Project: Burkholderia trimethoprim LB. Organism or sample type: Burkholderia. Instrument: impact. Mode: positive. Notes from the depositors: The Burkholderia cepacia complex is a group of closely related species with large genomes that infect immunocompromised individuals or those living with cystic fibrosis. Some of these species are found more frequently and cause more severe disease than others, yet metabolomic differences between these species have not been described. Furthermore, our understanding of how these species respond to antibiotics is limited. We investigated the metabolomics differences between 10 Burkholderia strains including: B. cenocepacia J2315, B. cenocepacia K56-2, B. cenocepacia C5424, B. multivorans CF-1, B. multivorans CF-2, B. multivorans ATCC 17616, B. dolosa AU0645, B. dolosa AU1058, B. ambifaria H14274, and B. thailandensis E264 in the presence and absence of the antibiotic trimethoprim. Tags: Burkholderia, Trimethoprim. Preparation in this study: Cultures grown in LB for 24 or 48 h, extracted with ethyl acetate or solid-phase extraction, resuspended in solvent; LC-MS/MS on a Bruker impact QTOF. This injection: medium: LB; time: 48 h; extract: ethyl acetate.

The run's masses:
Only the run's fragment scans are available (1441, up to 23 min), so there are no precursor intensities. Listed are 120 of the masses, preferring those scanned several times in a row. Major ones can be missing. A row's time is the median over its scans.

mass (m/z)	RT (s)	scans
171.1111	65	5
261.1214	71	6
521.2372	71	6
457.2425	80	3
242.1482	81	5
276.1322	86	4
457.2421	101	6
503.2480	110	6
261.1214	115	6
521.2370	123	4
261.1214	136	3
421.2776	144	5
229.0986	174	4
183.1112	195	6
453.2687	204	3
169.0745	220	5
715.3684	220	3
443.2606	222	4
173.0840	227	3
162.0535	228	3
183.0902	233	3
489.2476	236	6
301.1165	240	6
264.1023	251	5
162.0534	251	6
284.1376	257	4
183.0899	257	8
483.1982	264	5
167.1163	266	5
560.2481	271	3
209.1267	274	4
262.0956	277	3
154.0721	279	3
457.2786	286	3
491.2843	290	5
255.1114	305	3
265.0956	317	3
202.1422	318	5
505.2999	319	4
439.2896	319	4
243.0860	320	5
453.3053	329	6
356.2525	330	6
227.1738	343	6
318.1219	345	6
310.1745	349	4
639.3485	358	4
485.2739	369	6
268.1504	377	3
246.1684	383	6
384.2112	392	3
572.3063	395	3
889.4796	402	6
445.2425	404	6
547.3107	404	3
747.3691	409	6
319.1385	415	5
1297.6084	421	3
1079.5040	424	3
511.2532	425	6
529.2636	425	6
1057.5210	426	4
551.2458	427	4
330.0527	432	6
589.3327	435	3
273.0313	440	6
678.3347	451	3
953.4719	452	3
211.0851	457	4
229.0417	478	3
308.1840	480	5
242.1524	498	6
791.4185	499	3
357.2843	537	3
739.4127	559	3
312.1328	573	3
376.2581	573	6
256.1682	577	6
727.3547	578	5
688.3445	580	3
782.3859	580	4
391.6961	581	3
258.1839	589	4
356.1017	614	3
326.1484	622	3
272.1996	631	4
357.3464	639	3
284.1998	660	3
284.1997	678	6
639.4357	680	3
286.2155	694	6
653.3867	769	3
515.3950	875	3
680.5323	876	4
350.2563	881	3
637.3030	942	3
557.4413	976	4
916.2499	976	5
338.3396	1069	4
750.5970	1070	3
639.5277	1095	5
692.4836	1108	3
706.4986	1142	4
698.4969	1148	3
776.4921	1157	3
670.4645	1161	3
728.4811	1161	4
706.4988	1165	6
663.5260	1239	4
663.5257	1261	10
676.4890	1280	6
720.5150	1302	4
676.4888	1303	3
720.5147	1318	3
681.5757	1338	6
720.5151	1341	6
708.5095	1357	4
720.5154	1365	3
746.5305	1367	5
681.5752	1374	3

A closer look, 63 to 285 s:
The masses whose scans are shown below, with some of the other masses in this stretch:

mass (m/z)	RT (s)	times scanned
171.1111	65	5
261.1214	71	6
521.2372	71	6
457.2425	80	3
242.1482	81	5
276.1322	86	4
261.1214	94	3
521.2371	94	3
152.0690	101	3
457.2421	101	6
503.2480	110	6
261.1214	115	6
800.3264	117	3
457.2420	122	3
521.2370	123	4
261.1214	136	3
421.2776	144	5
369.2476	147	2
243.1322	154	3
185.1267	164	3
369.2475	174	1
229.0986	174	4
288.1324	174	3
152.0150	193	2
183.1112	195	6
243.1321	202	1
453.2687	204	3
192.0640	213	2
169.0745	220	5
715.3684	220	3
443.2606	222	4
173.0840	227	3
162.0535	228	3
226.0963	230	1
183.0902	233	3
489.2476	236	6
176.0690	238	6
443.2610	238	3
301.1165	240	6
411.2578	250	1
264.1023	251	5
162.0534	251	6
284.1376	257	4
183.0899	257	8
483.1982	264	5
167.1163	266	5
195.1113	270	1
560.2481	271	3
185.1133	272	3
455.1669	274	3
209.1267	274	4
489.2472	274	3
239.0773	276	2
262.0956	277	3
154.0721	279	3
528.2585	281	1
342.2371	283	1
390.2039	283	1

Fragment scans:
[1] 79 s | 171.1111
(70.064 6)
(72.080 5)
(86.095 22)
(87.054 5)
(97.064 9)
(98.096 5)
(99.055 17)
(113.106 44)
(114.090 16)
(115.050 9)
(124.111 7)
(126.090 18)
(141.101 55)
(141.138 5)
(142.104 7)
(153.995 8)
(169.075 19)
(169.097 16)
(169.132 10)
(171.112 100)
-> C8H15N2O2+; most likely C8H14N2O2 as [M+H]+. No structure assigned. (p = 0.96).
Structure candidates for C8H14N2O2 [M+H]+, most likely first:
3-(2-methylpropyl)piperazine-2,5-dione, CC(C)CC1NC(=O)CNC1=O, p=0.30
CCC(C)C1NC(=O)CNC1=O, p=0.09
5,5-diethyl-1,3-diazinane-4,6-dione, CCC1(CC)C(=O)NCNC1=O, p=0.07
2-methyl-5-propan-2-yl-2,5-dihydropyrazine-3,6-diol, CC1N=C(O)C(C(C)C)N=C1O, p=0.04
1-methyl-6-propan-2-ylpiperazine-2,5-dione, CC(C)C1C(=O)NCC(=O)N1C, p=0.03
something else, p=0.47
Annotated peaks:
70.064 C4H8N+
72.080 C4H10N+
86.095 C5H12N+
87.054 C3H7N2O+
97.064 C6H9O+
98.096 C6H12N+
99.055 C4H7N2O+
113.106 C6H13N2+
114.090 C6H12NO+
115.050 C4H7N2O2+
126.090 C7H12NO+
141.101 C7H13N2O+
171.112 C8H15N2O2+ (precursor)

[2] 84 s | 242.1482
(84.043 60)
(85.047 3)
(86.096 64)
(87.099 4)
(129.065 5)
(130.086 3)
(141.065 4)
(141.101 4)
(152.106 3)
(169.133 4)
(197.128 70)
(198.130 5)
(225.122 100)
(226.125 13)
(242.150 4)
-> The ion is C11H20N3O3+. (p = 1.00). Likely class: Carboxylic acids and derivatives.
Annotated peaks:
84.043 C4H6NO+
86.096 C5H12N+
129.065 C5H9N2O2+
197.128 C10H17N2O2+
225.122 C11H17N2O3+
242.150 C11H20N3O3+ (precursor)

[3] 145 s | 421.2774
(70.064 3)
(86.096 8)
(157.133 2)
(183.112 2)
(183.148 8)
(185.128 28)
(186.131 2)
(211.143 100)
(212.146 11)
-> The ion is C22H37N4O4+. (p = 1.00).
Annotated peaks:
86.096 C5H12N+
183.148 C10H19N2O+
185.128 C9H17N2O2+
211.143 C11H19N2O2+

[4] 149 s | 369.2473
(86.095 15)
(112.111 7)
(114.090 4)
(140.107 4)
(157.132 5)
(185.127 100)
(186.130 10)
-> The ion is C18H33N4O4+. (p = 0.99). Likely class: Carboxylic acids and derivatives.
Annotated peaks:
86.095 C5H12N+
112.111 C7H14N+
157.132 C8H17N2O+
185.127 C9H17N2O2+

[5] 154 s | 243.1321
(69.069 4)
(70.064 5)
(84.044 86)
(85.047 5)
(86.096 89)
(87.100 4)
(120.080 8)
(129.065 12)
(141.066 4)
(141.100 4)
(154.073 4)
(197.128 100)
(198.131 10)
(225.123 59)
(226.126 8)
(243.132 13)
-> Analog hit: Pyroglutamylvaline | CC(C)C(NC(=O)C1CCC(=O)N1)C(=O)O | [M+H]+ | delta +14.0157 | +CH2. That gives C11H18N2O4 ([M+H]+). The formula is firmer than the structure.
Annotated peaks:
69.069 C5H9+
70.064 C4H8N+
84.044 C4H6NO+
86.096 C5H12N+
129.065 C5H9N2O2+
197.128 C10H17N2O2+
225.123 C11H17N2O3+
243.132 C11H19N2O4+ (precursor)

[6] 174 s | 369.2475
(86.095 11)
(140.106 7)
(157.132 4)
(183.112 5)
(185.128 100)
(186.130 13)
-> The ion is C18H33N4O4+. (p = 0.99). Likely class: Carboxylic acids and derivatives.
Annotated peaks:
86.095 C5H12N+
140.106 C8H14NO+
157.132 C8H17N2O+
183.112 C9H15N2O2+
185.128 C9H17N2O2+

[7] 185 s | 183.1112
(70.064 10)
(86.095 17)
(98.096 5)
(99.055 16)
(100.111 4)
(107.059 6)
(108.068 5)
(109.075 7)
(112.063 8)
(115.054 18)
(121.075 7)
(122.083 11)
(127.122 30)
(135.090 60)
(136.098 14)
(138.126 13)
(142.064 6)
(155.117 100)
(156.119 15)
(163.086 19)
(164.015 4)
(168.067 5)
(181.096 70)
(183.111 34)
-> C9H15N2O2+; most likely C9H14N2O2 as [M+H]+. No structure assigned. (p = 0.90). Likely class: Carboxylic acids and derivatives.
Annotated peaks:
70.064 C4H8N+
86.095 C5H12N+
98.096 C6H12N+
99.055 C4H7N2O+
100.111 C6H14N+
107.059 C6H7N2+
109.075 C6H9N2+
121.075 C7H9N2+
122.083 C7H10N2+•
127.122 C7H15N2+
135.090 C8H11N2+
136.098 C8H12N2+•
155.117 C8H15N2O+
183.111 C9H15N2O2+ (precursor)

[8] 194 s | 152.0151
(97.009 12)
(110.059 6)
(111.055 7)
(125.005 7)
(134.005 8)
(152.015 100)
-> C7H6NOS+; most likely C7H5NOS as [M+H]+. No structure assigned. (p = 0.92).
Structure candidates for C7H5NOS [M+H]+, most likely first:
7H-thieno[2,3-b]pyridin-4-one, O=c1cc[nH]c2sccc12, p=0.23
something else, p=0.77
Annotated peaks:
97.009 C5H5S+
125.005 C6H5OS+
134.005 C7H4NS+
152.015 C7H6NOS+ (precursor)

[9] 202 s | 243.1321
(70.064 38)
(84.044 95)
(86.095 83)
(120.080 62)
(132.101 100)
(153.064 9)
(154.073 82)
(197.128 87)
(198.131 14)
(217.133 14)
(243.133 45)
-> The ion is C11H19N2O4+. (p = 1.00). Likely class: Carboxylic acids and derivatives.
Annotated peaks:
70.064 C4H8N+
84.044 C4H6NO+
86.095 C5H12N+
120.080 C8H10N+
132.101 C6H14NO2+
153.064 C7H9N2O2+
154.073 C7H10N2O2+•
197.128 C10H17N2O2+
243.133 C11H19N2O4+ (precursor)

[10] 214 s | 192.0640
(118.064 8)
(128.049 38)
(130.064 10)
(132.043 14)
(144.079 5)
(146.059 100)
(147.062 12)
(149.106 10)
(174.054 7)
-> Tentative: (2-oxo-2,3-dihydro-1H-indol-3-yl)acetic acid (C10H9NO3, [M+H]+), O=C(O)CC1C(=O)Nc2ccccc21, or a close isomer. The isomer O=C(O)Cc1c(O)[nH]c2ccccc12 fits about as well. Class: Organoheterocyclic compounds > Indoles and derivatives.
Annotated peaks:
118.064 C8H8N+
128.049 C9H6N+
132.043 C8H6NO+
146.059 C9H8NO+
174.054 C10H8NO2+

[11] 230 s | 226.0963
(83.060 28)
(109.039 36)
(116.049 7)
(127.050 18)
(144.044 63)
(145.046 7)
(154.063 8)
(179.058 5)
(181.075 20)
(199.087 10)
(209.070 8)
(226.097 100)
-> C13H12N3O+; most likely C13H11N3O as [M+H]+. No structure assigned. (p = 0.98). Likely class: Indoles and derivatives.
Structure candidates for C13H11N3O [M+H]+, most likely first:
1H-indol-3-yl-(1-methylimidazol-2-yl)methanone, Cn1ccnc1C(=O)c1c[nH]c2ccccc12, p=0.10
something else, p=0.90
Annotated peaks:
83.060 C4H7N2+
109.039 C5H5N2O+
116.049 C8H6N+
144.044 C9H6NO+
154.063 C11H8N+
179.058 C12H7N2+
181.075 C12H9N2+
199.087 C12H11N2O+
209.070 C13H9N2O+
226.097 C13H12N3O+ (precursor)

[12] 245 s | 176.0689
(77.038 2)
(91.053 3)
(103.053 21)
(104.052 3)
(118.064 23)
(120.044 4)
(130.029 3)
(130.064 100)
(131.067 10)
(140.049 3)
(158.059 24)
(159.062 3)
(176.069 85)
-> C10H10NO2+; most likely C10H9NO2 as [M+H]+. No structure assigned. (p = 0.98).
Structure candidates for C10H9NO2 [M+H]+, most likely first:
4-hydroxy-3-methyl-1H-quinolin-2-one, Cc1c(O)c2ccccc2[nH]c1=O, p=0.35
7-hydroxy-8-methyl-1H-quinolin-2-one, Cc1c(O)ccc2ccc(=O)[nH]c12, p=0.03
something else, p=0.62
Annotated peaks:
103.053 C8H7+
118.064 C8H8N+
120.044 C7H6NO+
130.064 C9H8N+
158.059 C10H8NO+
176.069 C10H10NO2+ (precursor)

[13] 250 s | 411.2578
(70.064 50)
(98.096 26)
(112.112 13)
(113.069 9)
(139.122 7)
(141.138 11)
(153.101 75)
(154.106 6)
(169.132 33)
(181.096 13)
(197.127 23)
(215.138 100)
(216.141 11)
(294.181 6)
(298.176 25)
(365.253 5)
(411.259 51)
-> C20H35N4O5+; most likely C20H34N4O5 as [M+H]+. No structure assigned. (p = 0.97). Likely class: Polypeptides.
Annotated peaks:
70.064 C4H8N+
98.096 C6H12N+
112.112 C7H14N+
113.069 C5H9N2O+
139.122 C8H15N2+
141.138 C8H17N2+
153.101 C8H13N2O+
169.132 C9H17N2O+
181.096 C9H13N2O2+
197.127 C10H17N2O2+
215.138 C10H19N2O3+
365.253 C19H33N4O3+
411.259 C20H35N4O5+ (precursor)

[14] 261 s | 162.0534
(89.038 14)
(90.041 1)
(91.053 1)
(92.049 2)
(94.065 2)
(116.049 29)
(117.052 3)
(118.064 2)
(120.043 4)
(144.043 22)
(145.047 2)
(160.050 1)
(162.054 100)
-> C9H8NO2+; most likely C9H7NO2 as [M+H]+. No structure assigned. (p = 1.00). Likely class: Quinolines and derivatives.
Annotated peaks:
89.038 C7H5+
91.053 C7H7+
92.049 C6H6N+
116.049 C8H6N+
118.064 C8H8N+
120.043 C7H6NO+
144.043 C9H6NO+

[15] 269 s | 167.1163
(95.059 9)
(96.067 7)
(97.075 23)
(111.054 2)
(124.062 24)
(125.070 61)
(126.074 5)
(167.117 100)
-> C9H15N2O+; most likely C9H14N2O as [M+H]+. No structure assigned. (p = 1.00).
Structure candidates for C9H14N2O [M+H]+, most likely first:
3-Isobutyl-2-methoxypyrazine, COc1nccnc1CC(C)C, p=0.42
5-methyl-3-(2-methylpropyl)-1H-pyrazin-2-one, Cc1c[nH]c(=O)c(CC(C)C)n1, p=0.08
1-methyl-3-(2-methylpropyl)pyrazin-2-one, CC(C)Cc1nccn(C)c1=O, p=0.05
Cc1cnc(CC(C)C)c(=O)[nH]1 (in silico), p=0.03
Cc1ncc(CC(C)C)nc1O (in silico), p=0.03
something else, p=0.39
Annotated peaks:
95.059 C5H7N2+
97.075 C5H9N2+
124.062 C6H8N2O+•
125.070 C6H9N2O+
167.117 C9H15N2O+ (precursor)

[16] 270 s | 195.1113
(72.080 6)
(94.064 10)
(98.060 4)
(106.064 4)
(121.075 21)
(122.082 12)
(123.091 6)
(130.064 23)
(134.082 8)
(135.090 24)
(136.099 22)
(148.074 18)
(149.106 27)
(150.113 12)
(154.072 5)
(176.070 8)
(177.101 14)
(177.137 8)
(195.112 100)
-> C10H15N2O2+; most likely C10H14N2O2 as [M+H]+. No structure assigned. (p = 0.78).
Annotated peaks:
72.080 C4H10N+
94.064 C6H8N+
98.060 C5H8NO+
106.064 C7H8N+
121.075 C7H9N2+
122.082 C7H10N2+•
123.091 C7H11N2+
130.064 C9H8N+
134.082 C8H10N2+•
135.090 C8H11N2+
136.099 C8H12N2+•
148.074 C9H10NO+
149.106 C9H13N2+
150.113 C9H14N2+•
154.072 C7H10N2O2+•
177.101 C10H13N2O+
195.112 C10H15N2O2+ (precursor)

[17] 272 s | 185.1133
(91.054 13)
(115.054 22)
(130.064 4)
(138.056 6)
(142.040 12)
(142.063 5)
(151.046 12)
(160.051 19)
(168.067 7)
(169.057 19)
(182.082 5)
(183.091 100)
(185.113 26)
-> No confident match or formula.

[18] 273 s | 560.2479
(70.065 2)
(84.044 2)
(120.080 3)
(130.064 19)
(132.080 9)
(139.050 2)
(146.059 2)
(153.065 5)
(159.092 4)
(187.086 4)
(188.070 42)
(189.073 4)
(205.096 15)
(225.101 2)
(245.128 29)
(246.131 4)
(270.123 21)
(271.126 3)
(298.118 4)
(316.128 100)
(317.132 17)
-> C30H34N5O6+; most likely C30H33N5O6 as [M+H]+. No structure assigned. (p = 0.95). Likely class: Carboxylic acids and derivatives.
Annotated peaks:
130.064 C9H8N+
132.080 C9H10N+
153.065 C7H9N2O2+
159.092 C10H11N2+
187.086 C11H11N2O+
188.070 C11H10NO2+
205.096 C11H13N2O2+
245.128 C14H17N2O2+
270.123 C15H16N3O2+
316.128 C16H18N3O4+

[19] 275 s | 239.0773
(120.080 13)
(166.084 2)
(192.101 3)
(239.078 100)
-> Tentatively N-Acetyl-beta-oxotryptamine, CC(=O)NCC(=O)c1c[nH]c2ccccc12 (C12H12N2O2, [M+Na]+). This ion alone may not settle the call. (p = 0.65).
Annotated peaks:
120.080 C8H10N+
239.078 C12H12N2NaO2+ (precursor)

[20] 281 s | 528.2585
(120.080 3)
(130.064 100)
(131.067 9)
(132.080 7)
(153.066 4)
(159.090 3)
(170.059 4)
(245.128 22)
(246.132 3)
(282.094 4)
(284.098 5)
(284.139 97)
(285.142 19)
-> The ion is C30H34N5O4+. (p = 0.96). Likely class: Carboxylic acids and derivatives.
Annotated peaks:
130.064 C9H8N+
132.080 C9H10N+
153.066 C7H9N2O2+
245.128 C14H17N2O2+
284.139 C16H18N3O2+

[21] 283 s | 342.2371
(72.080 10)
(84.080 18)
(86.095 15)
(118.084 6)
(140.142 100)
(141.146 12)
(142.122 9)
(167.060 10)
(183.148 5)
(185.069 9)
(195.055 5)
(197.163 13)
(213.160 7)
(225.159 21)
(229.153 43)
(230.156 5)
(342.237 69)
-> C17H32N3O4+; most likely C17H31N3O4 as [M+H]+. No structure assigned. (p = 0.82). Likely class: Carboxylic acids and derivatives.
Annotated peaks:
72.080 C4H10N+
84.080 C5H10N+
86.095 C5H12N+
118.084 C5H12NO2+
140.142 C9H18N+
142.122 C8H16NO+
167.060 C11H7N2+
183.148 C10H19N2O+
185.069 C11H9N2O+
197.163 C11H21N2O+
213.160 C11H21N2O2+
225.159 C12H21N2O2+
229.153 C11H21N2O3+
342.237 C17H32N3O4+ (precursor)

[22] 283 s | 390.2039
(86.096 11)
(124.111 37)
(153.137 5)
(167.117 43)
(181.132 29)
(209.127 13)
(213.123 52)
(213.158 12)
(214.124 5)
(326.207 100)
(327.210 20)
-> Small ions: 124.111 C8H14N+, 86.096 C5H12N+. Ranked ion formulas (unconfirmed): C17H32N3O5S+ 0.19.

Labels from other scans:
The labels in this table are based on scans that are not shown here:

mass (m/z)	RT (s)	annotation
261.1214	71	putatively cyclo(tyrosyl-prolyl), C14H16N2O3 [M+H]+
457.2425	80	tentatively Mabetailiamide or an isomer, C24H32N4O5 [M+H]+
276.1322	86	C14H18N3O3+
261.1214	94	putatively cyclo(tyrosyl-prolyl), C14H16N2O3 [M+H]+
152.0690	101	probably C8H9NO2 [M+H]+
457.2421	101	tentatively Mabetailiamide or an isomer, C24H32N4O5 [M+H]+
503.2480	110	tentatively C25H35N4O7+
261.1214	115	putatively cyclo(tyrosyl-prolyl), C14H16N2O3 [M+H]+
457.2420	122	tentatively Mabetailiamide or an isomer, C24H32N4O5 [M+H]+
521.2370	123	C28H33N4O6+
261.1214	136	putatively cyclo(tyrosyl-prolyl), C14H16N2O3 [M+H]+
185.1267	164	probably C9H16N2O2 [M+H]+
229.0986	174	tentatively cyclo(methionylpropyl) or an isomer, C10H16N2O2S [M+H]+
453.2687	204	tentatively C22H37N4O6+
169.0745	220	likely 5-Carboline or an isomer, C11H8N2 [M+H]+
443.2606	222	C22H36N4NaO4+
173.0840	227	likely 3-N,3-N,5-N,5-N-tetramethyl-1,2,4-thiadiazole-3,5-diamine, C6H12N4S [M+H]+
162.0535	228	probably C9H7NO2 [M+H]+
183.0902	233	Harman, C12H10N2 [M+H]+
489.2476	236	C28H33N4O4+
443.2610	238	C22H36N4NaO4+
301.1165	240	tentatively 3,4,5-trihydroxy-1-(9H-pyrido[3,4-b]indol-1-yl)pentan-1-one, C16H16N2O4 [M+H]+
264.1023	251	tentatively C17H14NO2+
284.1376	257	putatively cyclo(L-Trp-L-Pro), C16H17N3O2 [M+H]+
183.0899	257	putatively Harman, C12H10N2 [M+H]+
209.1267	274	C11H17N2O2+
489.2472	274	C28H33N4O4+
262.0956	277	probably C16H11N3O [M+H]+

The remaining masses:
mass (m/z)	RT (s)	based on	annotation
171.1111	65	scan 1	probably C8H14N2O2 [M+H]+
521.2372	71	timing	probably [2M+H]+ of the molecule that gives 261.1214 (putatively cyclo(tyrosyl-prolyl))
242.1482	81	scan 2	C11H20N3O3+
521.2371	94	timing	probably [2M+H]+ of the molecule that gives 261.1214 (putatively cyclo(tyrosyl-prolyl))
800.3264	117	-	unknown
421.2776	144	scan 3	C22H37N4O4+
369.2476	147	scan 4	C18H33N4O4+
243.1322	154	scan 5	probably C11H18N2O4 [M+H]+
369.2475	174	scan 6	C18H33N4O4+
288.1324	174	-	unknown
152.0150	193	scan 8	probably C7H5NOS [M+H]+
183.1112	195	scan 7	probably C9H14N2O2 [M+H]+
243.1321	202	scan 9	C11H19N2O4+
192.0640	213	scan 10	tentatively (2-oxo-2,3-dihydro-1H-indol-3-yl)acetic acid or an isomer, C10H9NO3 [M+H]+
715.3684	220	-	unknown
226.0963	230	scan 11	probably C13H11N3O [M+H]+
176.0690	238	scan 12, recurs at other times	probably C10H9NO2 [M+H]+ (perhaps background, or a peak's tail)
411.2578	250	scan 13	probably C20H34N4O5 [M+H]+
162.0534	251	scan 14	probably C9H7NO2 [M+H]+
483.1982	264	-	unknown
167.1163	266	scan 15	probably C9H14N2O [M+H]+
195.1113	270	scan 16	probably C10H14N2O2 [M+H]+
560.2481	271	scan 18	probably C30H33N5O6 [M+H]+
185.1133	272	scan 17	unknown
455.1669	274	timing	probably [2M+Na]+ of the molecule that gives 239.0773 (tentatively N-Acetyl-beta-oxotryptamine)
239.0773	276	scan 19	tentatively N-Acetyl-beta-oxotryptamine, C12H12N2O2 [M+Na]+
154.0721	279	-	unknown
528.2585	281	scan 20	C30H34N5O4+
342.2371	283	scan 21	probably C17H31N3O4 [M+H]+
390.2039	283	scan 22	unknown

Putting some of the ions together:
- At 71 s, 2 masses probably come from one molecule, putatively cyclo(tyrosyl-prolyl) (C14H16N2O3): 261.1214 [M+H]+ and 521.2372 [2M+H]+.
- At 94 s, 2 masses probably come from one molecule, putatively cyclo(tyrosyl-prolyl) (C14H16N2O3): 261.1214 [M+H]+ and 521.2371 [2M+H]+.
- At 276 s, 2 masses probably come from one molecule, tentatively N-Acetyl-beta-oxotryptamine (C12H12N2O2): 239.0773 [M+Na]+ and 455.1669 [2M+Na]+.